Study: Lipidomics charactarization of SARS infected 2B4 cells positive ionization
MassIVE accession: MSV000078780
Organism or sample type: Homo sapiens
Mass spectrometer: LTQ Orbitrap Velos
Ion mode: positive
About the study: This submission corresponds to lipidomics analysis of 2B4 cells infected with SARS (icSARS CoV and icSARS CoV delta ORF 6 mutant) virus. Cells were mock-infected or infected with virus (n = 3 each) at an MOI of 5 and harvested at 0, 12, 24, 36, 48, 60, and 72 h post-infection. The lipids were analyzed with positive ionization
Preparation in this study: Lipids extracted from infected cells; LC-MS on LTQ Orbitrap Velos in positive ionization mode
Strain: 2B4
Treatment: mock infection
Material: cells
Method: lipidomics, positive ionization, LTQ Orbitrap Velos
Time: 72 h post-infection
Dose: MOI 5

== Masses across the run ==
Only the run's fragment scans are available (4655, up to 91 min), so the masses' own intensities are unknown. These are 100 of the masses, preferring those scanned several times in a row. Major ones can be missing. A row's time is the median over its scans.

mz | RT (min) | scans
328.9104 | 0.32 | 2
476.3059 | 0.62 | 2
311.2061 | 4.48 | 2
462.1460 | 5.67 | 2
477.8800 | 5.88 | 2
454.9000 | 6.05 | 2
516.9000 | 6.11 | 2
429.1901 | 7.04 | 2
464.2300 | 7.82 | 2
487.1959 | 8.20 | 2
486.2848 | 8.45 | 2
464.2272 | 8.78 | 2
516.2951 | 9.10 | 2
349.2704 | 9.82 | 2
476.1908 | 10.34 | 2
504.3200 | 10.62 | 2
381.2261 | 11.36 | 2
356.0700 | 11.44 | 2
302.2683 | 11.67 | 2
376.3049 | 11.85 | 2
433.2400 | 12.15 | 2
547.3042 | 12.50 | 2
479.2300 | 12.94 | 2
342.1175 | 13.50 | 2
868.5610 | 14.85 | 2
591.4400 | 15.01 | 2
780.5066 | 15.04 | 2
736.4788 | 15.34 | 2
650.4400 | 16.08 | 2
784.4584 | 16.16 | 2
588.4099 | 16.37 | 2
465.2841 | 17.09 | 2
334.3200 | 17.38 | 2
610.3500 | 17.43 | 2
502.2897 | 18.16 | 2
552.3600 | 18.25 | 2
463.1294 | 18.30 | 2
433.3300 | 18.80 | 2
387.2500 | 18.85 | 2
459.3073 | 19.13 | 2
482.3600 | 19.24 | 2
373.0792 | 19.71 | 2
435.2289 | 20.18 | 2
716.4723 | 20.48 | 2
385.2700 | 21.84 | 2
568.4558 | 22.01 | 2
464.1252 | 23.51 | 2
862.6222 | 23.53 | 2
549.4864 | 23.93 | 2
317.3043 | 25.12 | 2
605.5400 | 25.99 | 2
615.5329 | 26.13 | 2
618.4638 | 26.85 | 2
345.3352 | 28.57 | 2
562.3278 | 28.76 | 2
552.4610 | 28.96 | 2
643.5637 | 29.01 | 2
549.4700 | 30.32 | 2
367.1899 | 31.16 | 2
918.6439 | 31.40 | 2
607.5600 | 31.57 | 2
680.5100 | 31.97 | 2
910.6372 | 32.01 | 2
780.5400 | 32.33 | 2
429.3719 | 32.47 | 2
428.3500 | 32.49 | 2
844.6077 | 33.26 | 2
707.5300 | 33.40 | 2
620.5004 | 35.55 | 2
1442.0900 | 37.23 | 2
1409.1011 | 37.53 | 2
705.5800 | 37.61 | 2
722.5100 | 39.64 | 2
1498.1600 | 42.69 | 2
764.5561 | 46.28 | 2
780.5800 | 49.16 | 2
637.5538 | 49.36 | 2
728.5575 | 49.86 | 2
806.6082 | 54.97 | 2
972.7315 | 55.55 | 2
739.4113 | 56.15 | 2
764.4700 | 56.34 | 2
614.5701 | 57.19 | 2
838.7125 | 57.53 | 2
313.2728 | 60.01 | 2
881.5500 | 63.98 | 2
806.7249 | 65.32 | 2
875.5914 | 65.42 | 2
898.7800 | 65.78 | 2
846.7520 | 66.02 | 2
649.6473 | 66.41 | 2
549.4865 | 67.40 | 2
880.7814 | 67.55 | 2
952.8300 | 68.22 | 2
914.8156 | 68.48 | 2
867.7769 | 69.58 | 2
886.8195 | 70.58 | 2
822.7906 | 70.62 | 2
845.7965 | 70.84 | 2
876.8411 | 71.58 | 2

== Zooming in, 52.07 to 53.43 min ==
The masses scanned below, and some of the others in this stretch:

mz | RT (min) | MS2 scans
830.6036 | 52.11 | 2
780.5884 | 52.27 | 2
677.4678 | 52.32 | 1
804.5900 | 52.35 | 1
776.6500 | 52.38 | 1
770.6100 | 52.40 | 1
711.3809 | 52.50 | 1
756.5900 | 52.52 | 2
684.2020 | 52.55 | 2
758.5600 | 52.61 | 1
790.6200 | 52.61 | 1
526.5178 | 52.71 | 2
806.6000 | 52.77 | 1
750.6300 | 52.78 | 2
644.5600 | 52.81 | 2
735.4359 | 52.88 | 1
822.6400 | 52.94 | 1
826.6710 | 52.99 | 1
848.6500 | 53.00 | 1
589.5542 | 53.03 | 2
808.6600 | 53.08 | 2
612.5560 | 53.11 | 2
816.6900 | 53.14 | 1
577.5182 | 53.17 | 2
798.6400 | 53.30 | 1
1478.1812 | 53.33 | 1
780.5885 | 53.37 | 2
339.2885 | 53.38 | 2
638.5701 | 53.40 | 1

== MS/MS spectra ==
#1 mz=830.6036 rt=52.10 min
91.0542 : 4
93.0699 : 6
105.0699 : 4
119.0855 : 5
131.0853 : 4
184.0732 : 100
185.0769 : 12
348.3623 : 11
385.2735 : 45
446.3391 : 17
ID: Composition C49H85NO7P+; not identified further. Confidence 0.99.
Peaks:
91.0542 = C7H7+
93.0699 = C7H9+
105.0699 = C8H9+
119.0855 = C9H11+
131.0853 = C10H11+
184.0732 = C5H15NO4P+
348.3623 = C24H46N+
385.2735 = C25H37O3+

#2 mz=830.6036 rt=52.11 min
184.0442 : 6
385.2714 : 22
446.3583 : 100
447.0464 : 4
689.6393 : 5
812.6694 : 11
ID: Composition C49H85NO7P+; not identified further. This scan alone may not settle the call.

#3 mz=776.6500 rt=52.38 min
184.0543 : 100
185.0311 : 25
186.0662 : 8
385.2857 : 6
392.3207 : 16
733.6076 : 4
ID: Ion formula probably C44H91NO7P+. This scan alone may not settle the call. Much of the strong signal is not assigned to this ion.

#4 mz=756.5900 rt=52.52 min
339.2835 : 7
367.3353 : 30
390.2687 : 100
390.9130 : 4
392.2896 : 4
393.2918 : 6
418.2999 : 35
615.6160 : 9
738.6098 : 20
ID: Ion formula probably C43H83NO7P+. Confidence 0.87.
Peaks:
367.3353 = C27H43+

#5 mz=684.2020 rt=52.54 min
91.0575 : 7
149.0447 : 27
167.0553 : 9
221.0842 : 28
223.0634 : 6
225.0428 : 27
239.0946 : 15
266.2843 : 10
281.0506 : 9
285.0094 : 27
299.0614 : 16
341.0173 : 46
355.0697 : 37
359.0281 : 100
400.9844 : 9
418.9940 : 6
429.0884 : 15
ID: Reads as siloxane background ion. Confidence 0.95.

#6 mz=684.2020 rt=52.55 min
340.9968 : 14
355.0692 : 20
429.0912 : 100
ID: Reads as siloxane background ion. This scan alone may not settle the call. Confidence 0.93.

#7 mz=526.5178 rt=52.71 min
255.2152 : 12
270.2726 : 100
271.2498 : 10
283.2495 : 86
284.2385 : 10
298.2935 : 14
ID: Composition C33H68NO3+; not identified further. This scan alone may not settle the call.

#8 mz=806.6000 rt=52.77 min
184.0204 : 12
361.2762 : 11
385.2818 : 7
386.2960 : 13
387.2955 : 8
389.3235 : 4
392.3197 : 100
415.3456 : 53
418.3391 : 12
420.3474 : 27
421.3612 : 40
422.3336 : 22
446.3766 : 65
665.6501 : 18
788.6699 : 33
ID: Ion formula probably C47H85NO7P+. This scan alone may not settle the call. Confidence 0.63.
Peaks:
361.2762 = C26H35N+•
415.3456 = C27H45NO2+•
420.3474 = C26H46NO3+
446.3766 = C25H53NO3P+
665.6501 = C46H83NO+•

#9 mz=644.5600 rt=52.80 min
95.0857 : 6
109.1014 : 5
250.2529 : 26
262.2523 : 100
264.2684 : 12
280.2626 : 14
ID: Ion formula probably C41H74NO4+. This scan alone may not settle the call. Confidence 0.77.
Peaks:
95.0857 = C7H11+
109.1014 = C8H13+
250.2529 = C17H32N+
262.2523 = C18H32N+
264.2684 = C18H34N+
280.2626 = C18H34NO+

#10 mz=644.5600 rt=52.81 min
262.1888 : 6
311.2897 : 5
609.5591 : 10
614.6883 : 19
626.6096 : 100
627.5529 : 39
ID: Ion formula probably C41H74NO4+. This scan alone may not settle the call. Much of the strong signal is not assigned to this ion.

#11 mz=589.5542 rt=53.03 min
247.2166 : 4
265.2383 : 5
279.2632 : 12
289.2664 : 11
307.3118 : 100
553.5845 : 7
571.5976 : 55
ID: Composition C39H73O3+; not identified further. This scan alone may not settle the call. Much of the strong signal is not assigned to this ion.

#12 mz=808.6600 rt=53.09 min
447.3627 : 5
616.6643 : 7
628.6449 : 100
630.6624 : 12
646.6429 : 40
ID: Composition C48H90NO8+; not identified further. This scan alone may not settle the call.

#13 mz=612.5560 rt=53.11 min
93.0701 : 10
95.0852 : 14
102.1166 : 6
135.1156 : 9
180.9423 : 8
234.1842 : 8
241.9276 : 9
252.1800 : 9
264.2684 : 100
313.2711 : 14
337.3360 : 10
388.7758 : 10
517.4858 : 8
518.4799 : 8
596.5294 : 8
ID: Ion formula probably C37H74NO5+. Confidence 0.74.
Peaks:
93.0701 = C7H9+
95.0852 = C7H11+
234.1842 = C15H24NO+
252.1800 = C11H26NO5+
264.2684 = C18H34N+
518.4799 = C30H64NO5+ loss of C7H10

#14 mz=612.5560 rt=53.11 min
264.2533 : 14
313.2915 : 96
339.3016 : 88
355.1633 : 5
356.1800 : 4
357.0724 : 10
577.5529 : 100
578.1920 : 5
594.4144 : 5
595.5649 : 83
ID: Composition C37H74NO5+; not identified further. This scan alone may not settle the call. Much of the strong signal is not assigned to this ion.

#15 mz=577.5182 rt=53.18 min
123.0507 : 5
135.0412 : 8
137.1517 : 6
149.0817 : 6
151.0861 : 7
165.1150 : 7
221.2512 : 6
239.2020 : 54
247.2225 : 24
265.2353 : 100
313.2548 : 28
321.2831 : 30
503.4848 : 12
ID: Composition C37H69O4+; not identified further. This scan alone may not settle the call.

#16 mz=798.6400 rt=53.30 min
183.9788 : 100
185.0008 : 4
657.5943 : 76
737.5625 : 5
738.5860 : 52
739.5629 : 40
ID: Ion formula probably C46H89NO7P+. This scan alone may not settle the call. Confidence 0.53.
Peaks:
657.5943 = C40H82O4P+
739.5629 = C43H80O7P+ loss of C3H9N

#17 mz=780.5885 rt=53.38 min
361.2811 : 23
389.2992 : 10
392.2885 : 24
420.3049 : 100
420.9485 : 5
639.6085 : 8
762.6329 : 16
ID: Composition C45H83NO7P+; not identified further. This scan alone may not settle the call.

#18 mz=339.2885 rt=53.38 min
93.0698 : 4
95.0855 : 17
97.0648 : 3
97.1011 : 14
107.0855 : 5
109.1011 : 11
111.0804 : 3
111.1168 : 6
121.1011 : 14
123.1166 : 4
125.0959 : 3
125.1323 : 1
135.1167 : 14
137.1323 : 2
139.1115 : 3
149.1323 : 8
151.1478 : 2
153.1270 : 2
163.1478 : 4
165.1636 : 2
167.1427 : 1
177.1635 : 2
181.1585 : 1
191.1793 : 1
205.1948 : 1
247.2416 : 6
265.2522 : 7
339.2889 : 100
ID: C21H39O3+; most likely C21H40O4 as [M+H-H2O]+. No structure assigned. Confidence 0.84.
Peaks:
93.0698 = C7H9+
95.0855 = C7H11+
97.0648 = C6H9O+
97.1011 = C7H13+
107.0855 = C8H11+
109.1011 = C8H13+
111.0804 = C7H11O+
111.1168 = C8H15+
121.1011 = C9H13+
123.1166 = C9H15+
125.0959 = C8H13O+
125.1323 = C9H17+
135.1167 = C10H15+
137.1323 = C10H17+
139.1115 = C9H15O+
149.1323 = C11H17+
151.1478 = C11H19+
153.1270 = C10H17O+
163.1478 = C12H19+
165.1636 = C12H21+
167.1427 = C11H19O+
177.1635 = C13H21+
181.1585 = C12H21O+
191.1793 = C14H23+
205.1948 = C15H25+
247.2416 = C18H31+ loss of C3H8O3
265.2522 = C18H33O+ loss of C3H6O2
339.2889 = C21H39O3+ precursor

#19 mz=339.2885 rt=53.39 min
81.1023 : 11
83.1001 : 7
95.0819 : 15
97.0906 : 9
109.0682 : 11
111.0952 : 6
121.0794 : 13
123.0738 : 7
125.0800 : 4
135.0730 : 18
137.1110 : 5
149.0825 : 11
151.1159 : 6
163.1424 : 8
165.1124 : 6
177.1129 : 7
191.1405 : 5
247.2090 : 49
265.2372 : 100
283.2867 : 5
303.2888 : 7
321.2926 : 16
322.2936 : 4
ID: Composition C21H39O3+; not identified further. This scan alone may not settle the call. Much of the strong signal is not assigned to this ion.

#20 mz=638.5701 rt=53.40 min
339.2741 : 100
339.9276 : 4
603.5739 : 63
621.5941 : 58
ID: Ion formula probably C39H76NO5+. Much of the strong signal is not assigned to this ion.

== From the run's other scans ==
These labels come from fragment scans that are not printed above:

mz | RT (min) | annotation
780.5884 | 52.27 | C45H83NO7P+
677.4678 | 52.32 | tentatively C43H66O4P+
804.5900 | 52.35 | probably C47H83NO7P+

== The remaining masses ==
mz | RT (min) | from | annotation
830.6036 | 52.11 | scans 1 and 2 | C49H85NO7P+
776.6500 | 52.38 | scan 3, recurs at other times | tentatively C44H91NO7P+ (the spectrum may be mixed) (perhaps background, or a peak's tail)
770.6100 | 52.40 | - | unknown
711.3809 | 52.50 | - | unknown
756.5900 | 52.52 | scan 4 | tentatively C43H83NO7P+
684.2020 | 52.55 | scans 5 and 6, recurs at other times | probably a siloxane background ion (perhaps background, or a peak's tail)
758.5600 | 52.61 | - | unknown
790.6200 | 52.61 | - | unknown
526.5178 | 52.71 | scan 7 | probably C33H68NO3+
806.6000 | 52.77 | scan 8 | tentatively C47H85NO7P+
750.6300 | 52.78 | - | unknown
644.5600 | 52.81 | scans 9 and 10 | tentatively C41H74NO4+
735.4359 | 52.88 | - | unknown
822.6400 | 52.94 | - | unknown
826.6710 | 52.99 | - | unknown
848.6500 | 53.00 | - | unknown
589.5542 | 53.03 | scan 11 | probably C39H73O3+ (the spectrum may be mixed)
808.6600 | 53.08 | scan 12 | probably C48H90NO8+
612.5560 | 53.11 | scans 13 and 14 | tentatively C37H74NO5+
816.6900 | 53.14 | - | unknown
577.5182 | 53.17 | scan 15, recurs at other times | probably C37H69O4+ (perhaps background, or a peak's tail)
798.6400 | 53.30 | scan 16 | tentatively C46H89NO7P+
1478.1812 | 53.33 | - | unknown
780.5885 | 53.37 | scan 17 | probably C45H83NO7P+
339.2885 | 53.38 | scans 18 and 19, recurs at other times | probably C21H40O4 [M+H-H2O]+ (perhaps background, or a peak's tail)
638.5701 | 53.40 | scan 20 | tentatively C39H76NO5+ (the spectrum may be mixed)